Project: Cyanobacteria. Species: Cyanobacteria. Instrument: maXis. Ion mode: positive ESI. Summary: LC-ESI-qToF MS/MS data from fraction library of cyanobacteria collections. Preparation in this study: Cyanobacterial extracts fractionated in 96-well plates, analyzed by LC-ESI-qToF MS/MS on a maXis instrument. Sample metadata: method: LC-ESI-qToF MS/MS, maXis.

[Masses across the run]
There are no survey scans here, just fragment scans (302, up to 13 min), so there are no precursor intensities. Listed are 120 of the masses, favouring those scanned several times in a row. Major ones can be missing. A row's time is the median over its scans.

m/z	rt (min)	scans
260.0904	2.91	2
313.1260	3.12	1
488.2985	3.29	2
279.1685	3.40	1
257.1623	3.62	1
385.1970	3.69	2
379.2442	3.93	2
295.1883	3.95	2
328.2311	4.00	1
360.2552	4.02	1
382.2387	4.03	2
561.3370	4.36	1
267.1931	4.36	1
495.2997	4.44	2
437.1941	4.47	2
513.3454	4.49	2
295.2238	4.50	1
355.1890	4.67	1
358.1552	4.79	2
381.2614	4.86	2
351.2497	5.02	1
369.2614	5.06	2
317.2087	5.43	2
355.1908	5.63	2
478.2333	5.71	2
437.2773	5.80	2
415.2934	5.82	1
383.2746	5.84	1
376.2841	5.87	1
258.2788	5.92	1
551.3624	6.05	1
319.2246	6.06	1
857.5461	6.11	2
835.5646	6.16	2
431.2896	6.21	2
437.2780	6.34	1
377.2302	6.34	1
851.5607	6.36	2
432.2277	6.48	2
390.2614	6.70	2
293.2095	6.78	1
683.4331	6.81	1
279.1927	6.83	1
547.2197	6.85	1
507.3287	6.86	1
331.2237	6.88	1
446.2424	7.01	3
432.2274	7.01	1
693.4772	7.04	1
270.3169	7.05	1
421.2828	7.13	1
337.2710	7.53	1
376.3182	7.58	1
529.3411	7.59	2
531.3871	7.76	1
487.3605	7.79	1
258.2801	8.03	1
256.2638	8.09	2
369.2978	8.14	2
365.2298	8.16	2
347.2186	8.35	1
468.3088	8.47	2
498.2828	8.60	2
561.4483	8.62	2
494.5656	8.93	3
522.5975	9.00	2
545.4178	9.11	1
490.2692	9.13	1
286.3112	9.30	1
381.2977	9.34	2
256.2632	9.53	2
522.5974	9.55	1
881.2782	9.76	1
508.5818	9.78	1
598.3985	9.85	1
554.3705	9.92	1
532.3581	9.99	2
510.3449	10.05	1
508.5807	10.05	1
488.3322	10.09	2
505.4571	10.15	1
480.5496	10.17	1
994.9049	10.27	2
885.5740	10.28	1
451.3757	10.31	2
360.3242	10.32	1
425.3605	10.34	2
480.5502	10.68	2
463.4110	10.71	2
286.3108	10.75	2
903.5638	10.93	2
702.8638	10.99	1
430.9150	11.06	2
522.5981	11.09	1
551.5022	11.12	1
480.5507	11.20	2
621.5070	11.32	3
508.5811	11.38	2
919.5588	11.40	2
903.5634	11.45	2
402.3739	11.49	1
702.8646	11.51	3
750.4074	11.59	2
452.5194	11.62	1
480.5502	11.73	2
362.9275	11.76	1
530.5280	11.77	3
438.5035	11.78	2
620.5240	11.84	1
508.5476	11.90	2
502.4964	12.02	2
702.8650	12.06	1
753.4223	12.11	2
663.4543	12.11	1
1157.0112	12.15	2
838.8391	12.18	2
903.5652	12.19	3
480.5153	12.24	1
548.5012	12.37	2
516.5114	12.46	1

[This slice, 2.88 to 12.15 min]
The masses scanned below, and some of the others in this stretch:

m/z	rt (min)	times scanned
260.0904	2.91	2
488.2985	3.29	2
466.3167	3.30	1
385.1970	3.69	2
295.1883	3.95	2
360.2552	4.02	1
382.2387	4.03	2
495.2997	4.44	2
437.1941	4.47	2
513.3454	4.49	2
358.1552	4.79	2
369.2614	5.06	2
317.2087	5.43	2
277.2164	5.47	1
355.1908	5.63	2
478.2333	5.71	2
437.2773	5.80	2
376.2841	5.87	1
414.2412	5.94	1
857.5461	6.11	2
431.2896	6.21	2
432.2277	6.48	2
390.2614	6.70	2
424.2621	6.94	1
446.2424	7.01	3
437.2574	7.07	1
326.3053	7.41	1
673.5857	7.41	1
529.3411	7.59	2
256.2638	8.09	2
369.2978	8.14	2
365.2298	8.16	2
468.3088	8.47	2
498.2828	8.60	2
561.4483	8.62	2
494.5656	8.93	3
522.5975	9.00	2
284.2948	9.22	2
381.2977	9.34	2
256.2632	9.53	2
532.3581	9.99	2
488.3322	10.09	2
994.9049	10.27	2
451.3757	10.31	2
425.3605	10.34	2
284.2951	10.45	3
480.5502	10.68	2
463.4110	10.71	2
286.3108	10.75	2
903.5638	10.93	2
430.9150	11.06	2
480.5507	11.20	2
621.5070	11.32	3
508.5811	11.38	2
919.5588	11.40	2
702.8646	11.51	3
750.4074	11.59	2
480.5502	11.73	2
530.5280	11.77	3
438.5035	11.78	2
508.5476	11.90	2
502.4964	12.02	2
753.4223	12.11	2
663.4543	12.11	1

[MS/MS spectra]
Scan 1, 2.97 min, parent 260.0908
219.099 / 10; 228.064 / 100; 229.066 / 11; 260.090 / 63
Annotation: Tentative composition C14H14NO4+. Possibly formed in the source.
Peaks: 228.064 = C13H10NO3+ (loss of CH4O); 260.090 = C14H14NO4+ precursor

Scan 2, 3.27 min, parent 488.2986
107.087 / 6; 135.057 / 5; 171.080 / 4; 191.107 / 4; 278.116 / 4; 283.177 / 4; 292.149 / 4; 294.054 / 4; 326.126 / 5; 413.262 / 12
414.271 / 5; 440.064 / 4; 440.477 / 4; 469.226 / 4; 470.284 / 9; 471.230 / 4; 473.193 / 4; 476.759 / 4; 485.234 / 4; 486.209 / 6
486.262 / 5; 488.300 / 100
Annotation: Tentative composition C26H43NNaO6+.

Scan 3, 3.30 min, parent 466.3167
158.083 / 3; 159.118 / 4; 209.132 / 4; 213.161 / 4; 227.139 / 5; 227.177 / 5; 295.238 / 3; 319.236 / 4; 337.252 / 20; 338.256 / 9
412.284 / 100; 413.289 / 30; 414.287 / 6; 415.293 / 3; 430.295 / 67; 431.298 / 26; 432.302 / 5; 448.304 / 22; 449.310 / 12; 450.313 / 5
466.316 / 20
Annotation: Likely glycocholic acid, CC(CCC(=O)NCC(=O)O)C1CCC2C3C(O)CC4CC(O)CCC4(C)C3CC(O)C12C (C26H43NO6, [M+H]+). Class: Steroids and steroid derivatives.
Structure candidates for C26H43NO6 [M+H]+, most likely first: 89% glycocholic acid, CC(CCC(=O)NCC(=O)O)C1CCC2C3C(O)CC4CC(O)CCC4(C)C3CC(O)C12C; 11% something else
Peaks: 209.132 = C16H17+; 213.161 = C16H21+; 227.177 = C17H23+; 337.252 = C24H33O+; 412.284 = C26H38NO3+ (loss of 3 H2O); 430.295 = C26H40NO4+ (loss of 2 H2O); 448.304 = C26H42NO5+ (loss of H2O); 466.316 = C26H44NO6+ precursor

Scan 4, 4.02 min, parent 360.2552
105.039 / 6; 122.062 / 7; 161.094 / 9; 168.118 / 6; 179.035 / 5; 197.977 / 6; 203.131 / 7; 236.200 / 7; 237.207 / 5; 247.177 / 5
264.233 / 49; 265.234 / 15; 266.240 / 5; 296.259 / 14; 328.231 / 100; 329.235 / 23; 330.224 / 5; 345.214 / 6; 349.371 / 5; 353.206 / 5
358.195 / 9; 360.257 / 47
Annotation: Tentative composition C22H34NO3+. Another ion of the same compound would help confirm this.

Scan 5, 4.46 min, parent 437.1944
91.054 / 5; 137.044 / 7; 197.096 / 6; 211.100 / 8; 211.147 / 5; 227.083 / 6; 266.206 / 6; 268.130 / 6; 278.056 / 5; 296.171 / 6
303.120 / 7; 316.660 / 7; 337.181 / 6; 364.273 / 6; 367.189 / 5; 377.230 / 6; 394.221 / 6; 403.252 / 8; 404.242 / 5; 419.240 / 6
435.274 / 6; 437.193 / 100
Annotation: Tentative composition C24H30NaO6+. Another ion of the same compound would help confirm this.

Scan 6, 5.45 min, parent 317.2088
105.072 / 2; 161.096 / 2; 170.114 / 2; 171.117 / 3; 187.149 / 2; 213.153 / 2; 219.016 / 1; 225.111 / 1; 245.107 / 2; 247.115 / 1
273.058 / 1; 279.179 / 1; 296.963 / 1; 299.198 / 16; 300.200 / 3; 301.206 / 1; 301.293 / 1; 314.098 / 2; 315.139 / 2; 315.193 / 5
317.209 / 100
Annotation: Tentative composition C20H29O3+. This scan alone may not settle the call.
Peaks: 161.096 = C11H13O+; 171.117 = C13H15+; 187.149 = C14H19+; 299.198 = C20H27O2+ (loss of H2O); 317.209 = C20H29O3+ precursor

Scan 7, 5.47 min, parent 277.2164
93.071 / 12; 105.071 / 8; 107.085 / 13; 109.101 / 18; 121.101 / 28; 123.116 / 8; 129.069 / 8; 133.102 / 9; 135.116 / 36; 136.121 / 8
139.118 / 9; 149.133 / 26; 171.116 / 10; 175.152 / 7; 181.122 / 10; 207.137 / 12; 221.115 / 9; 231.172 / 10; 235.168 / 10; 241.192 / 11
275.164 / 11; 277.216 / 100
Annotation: Ion formula C18H29O2+; adduct and structure open. Class: Fatty Acyls.
Peaks: 93.071 = C7H9+; 105.071 = C8H9+; 107.085 = C8H11+; 109.101 = C8H13+; 121.101 = C9H13+; 123.116 = C9H15+; 129.069 = C10H9+; 133.102 = C10H13+; 135.116 = C10H15+; 149.133 = C11H17+; 181.122 = C11H17O2+ (loss of C7H12); 207.137 = C13H19O2+ (loss of C5H10); 231.172 = C16H23O+ (loss of C2H6O); 235.168 = C15H23O2+ (loss of C3H6); 277.216 = C18H29O2+ precursor

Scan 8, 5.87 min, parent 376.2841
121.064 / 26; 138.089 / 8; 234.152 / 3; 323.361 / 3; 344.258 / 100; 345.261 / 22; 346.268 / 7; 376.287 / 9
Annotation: Ion C23H38NO3+, likely [M+H]+ of C23H37NO3; structure open.
Structure candidates for C23H37NO3 [M+H]+, most likely first: 11% CCCCCCCC(CC=CCCC(=O)NCCc1ccc(O)cc1)OC (in silico); 4% N-[2-(4-hydroxyphenyl)ethyl]-14-methoxytetradec-9-enamide, COCCCCC=CCCCCCCCC(=O)NCCc1ccc(O)cc1; 85% something else
Peaks: 121.064 = C8H9O+; 344.258 = C22H34NO2+ (loss of CH4O); 376.287 = C23H38NO3+ precursor

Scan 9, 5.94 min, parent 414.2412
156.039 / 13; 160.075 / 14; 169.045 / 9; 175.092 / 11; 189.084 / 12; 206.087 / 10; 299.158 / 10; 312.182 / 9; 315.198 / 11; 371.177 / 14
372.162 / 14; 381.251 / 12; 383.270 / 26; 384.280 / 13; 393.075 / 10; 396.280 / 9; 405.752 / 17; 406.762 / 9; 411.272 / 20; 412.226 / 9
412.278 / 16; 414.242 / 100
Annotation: Elutes with scan 8, and the two masses fit one molecule, C23H37NO3, as [M+H]+ there and [M+K]+ here. That would make the ion C23H37KNO3+.

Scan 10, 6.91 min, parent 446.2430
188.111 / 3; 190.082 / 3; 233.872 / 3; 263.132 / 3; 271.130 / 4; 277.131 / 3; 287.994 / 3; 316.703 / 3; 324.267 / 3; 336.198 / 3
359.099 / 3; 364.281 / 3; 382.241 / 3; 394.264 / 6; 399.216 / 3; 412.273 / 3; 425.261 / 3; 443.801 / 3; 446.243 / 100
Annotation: Tentative composition C24H38ClNNaO3+. Another ion of the same compound would help confirm this.

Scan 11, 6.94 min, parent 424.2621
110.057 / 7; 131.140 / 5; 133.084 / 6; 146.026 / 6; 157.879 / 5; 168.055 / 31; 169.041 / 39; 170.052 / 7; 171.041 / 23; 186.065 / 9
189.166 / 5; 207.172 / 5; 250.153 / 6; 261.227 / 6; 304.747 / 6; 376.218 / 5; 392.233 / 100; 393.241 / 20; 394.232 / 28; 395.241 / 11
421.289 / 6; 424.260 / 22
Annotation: Ion C24H39ClNO3+, likely [M+H]+ of C24H38ClNO3; structure open. Class: Prenol lipids. This scan alone may not settle the call.
Structure candidates for C24H38ClNO3 [M+H]+, most likely first: 44% CCCCCC(CC=CCCC(=O)NCC(=CCl)C1=C(C)CCC(C)C1=O)OC; 56% something else
Peaks: 169.041 = C9H10ClO+; 392.233 = C23H35ClNO2+ (loss of CH4O); 424.260 = C24H39ClNO3+ precursor

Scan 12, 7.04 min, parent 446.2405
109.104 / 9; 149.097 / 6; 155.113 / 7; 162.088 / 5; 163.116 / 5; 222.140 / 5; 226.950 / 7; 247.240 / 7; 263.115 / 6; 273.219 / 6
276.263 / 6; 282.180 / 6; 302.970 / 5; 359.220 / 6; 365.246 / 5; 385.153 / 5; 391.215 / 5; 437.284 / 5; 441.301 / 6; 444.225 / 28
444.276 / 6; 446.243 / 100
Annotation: Comes out with scan 11, and the two masses fit one molecule, C24H38ClNO3, as [M+H]+ there and [M+Na]+ here. So this ion is probably C24H38ClNNaO3+.

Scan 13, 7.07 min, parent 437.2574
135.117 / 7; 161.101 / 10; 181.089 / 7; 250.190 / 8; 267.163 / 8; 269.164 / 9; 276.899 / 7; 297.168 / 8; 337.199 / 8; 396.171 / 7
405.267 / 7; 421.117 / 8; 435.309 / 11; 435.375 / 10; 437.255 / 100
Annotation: Tentative composition C25H38KN2O2+. Another ion of the same compound would help confirm this.

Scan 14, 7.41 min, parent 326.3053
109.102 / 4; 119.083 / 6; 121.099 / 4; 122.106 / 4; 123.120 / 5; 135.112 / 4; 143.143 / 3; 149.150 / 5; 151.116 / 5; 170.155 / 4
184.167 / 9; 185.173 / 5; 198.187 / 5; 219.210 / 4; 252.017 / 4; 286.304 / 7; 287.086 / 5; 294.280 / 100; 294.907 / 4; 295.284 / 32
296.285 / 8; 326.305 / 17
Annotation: Ion C20H40NO2+, likely [M+H]+ of C20H39NO2; structure open.
Peaks: 109.102 = C8H13+; 198.187 = C12H24NO+; 294.280 = C19H36NO+ (loss of CH4O); 326.305 = C20H40NO2+ precursor

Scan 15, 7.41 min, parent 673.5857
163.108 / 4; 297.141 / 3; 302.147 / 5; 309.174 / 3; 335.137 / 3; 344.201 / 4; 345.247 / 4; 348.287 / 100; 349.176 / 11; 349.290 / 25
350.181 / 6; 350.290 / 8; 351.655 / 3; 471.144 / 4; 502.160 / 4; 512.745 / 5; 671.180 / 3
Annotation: Appears at about the same time as scan 14, and together they fit one molecule, C20H39NO2, as [M+H]+ there and [2M+Na]+ here. That would make the ion C40H78N2NaO4+.

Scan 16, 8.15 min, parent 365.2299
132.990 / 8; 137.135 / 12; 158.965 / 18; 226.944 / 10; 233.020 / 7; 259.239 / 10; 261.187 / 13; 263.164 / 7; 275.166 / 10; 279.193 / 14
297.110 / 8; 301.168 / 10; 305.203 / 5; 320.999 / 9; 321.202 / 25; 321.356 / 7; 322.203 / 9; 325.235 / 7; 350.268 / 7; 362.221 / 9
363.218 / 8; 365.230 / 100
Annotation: Tentative composition C19H34NaO5+. This scan alone may not settle the call.

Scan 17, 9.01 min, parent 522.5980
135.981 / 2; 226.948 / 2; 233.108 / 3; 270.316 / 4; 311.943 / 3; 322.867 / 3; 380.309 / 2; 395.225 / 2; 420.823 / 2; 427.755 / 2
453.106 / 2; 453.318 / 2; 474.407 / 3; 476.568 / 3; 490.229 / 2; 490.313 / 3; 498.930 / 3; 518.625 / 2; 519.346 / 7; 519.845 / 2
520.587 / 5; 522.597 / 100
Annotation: Tentative composition C36H76N+.

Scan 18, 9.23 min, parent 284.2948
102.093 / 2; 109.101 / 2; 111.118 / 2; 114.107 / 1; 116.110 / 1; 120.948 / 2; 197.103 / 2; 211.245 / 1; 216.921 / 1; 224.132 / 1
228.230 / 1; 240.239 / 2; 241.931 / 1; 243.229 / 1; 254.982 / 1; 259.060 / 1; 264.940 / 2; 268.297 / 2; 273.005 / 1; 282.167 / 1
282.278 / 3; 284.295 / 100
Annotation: Ion formula C18H38NO+; adduct and structure open.

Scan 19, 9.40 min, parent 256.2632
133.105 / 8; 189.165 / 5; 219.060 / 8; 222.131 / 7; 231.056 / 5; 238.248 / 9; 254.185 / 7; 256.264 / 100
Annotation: Tentative composition C16H34NO+. This scan alone may not settle the call.

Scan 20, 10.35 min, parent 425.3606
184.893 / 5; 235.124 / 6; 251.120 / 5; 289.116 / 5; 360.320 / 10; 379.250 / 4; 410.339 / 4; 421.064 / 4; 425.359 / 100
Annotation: Tentative composition C24H50NaO4+. Another ion of the same compound would help confirm this.

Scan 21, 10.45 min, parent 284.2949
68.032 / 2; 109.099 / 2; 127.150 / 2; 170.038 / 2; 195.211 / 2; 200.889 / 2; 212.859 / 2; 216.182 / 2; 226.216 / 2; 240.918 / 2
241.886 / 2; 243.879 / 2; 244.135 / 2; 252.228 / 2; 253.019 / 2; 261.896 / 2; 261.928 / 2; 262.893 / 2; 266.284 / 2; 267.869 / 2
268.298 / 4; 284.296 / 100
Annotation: Ion formula C18H38NO+; adduct and structure open.

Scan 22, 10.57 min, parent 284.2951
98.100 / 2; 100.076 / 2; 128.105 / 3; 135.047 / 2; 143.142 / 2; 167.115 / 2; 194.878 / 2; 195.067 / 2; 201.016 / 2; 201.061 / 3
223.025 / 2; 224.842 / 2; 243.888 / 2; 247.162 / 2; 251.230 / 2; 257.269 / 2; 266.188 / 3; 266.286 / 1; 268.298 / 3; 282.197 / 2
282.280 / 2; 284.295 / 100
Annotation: Ion formula C18H38NO+; adduct and structure open.

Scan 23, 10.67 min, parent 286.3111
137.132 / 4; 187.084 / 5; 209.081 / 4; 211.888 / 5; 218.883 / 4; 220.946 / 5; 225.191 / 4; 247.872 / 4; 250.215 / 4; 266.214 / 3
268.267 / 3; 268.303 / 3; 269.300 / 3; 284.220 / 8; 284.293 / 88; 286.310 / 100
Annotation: Tentative composition C18H40NO+.

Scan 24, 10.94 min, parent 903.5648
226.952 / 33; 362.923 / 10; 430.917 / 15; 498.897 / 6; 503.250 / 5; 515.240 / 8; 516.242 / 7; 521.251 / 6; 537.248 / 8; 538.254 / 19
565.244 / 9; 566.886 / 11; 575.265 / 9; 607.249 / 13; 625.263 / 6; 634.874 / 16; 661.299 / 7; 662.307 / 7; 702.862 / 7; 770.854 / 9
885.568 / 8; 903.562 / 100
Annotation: Ion C55H75N4O7+, likely [M+H]+ of C55H74N4O7; structure open.

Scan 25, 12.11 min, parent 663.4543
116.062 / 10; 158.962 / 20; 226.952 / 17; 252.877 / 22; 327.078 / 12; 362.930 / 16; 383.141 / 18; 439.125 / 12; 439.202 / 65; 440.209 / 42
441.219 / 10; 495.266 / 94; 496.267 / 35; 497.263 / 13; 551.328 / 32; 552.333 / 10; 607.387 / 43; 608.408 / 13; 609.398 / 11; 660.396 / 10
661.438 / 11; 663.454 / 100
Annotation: Ion formula C42H64O4P+; adduct and structure open.
Structure candidates for C42H63O4P [M+H]+, most likely first: 18% Tris(2,4-di-tert-butylphenyl)phosphate, CC(C)(C)c1ccc(OP(=O)(Oc2ccc(C(C)(C)C)cc2C(C)(C)C)Oc2ccc(C(C)(C)C)cc2C(C)(C)C)c(C(C)(C)C)c1; 5% tris(2,6-ditert-butylphenyl) phosphate, CC(C)(C)c1cccc(C(C)(C)C)c1OP(=O)(Oc1c(C(C)(C)C)cccc1C(C)(C)C)Oc1c(C(C)(C)C)cccc1C(C)(C)C; 77% something else
Peaks: 383.141 = C22H24O4P+; 439.202 = C26H32O4P+; 441.219 = C26H34O4P+; 495.266 = C30H40O4P+; 551.328 = C34H48O4P+; 607.387 = C38H56O4P+ (loss of C4H8); 663.454 = C42H64O4P+ precursor

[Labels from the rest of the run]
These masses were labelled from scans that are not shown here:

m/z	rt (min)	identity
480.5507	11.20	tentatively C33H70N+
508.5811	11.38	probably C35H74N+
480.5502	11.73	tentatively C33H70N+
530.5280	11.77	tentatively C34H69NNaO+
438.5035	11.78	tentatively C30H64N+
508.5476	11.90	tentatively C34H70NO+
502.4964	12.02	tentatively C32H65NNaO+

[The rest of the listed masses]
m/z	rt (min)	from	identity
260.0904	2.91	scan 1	tentatively C14H14NO4+
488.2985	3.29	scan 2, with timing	probably [M+Na]+ of the molecule that gives 466.3167 (likely glycocholic acid)
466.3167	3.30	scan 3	likely glycocholic acid, C26H43NO6 [M+H]+
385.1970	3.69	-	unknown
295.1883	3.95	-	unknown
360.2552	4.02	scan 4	tentatively C22H34NO3+
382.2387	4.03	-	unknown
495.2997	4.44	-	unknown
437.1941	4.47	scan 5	tentatively C24H30NaO6+
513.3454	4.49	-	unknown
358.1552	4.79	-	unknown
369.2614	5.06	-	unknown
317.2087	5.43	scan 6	tentatively C20H29O3+
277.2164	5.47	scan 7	C18H29O2+
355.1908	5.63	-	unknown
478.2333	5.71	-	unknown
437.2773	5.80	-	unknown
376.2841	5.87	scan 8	probably C23H37NO3 [M+H]+
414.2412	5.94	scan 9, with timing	probably [M+K]+ of the molecule that gives 376.2841 (C23H37NO3)
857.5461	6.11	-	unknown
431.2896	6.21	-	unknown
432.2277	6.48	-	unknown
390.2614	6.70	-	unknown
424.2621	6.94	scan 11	probably C24H38ClNO3 [M+H]+
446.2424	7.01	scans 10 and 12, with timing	probably [M+Na]+ of the molecule that gives 424.2621 (C24H38ClNO3)
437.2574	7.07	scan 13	tentatively C25H38KN2O2+
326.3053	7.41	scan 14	probably C20H39NO2 [M+H]+
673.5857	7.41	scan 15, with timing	probably [2M+Na]+ of the molecule that gives 326.3053 (C20H39NO2)
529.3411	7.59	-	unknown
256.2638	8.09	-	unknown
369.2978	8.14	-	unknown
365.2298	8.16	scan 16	tentatively C19H34NaO5+
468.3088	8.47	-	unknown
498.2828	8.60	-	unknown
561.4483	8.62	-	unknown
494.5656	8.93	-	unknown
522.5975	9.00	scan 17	tentatively C36H76N+
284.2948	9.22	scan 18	probably C18H38NO+
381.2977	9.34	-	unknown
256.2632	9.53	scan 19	tentatively C16H34NO+
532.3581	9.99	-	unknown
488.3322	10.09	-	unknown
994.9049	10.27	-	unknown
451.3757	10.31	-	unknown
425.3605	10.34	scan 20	tentatively C24H50NaO4+
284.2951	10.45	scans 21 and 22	probably C18H38NO+
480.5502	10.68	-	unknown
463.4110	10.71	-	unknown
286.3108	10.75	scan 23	tentatively C18H40NO+
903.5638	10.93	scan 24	probably C55H74N4O7 [M+H]+
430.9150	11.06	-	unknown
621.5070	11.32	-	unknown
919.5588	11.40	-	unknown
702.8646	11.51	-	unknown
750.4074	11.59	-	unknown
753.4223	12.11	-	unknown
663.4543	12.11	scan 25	C42H64O4P+

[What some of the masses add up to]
- At 3.30 min, 2 masses probably come from one molecule, likely glycocholic acid (C26H43NO6): 466.3167 [M+H]+ and 488.2985 [M+Na]+.
- At 5.87 min, 2 masses probably come from one molecule, C23H37NO3: 376.2841 [M+H]+ and 414.2412 [M+K]+.
- At 6.94 min, 2 masses probably come from one molecule, C24H38ClNO3: 424.2621 [M+H]+ and 446.2424 [M+Na]+.
- At 7.41 min, 2 masses probably come from one molecule, C20H39NO2: 326.3053 [M+H]+ and 673.5857 [2M+Na]+.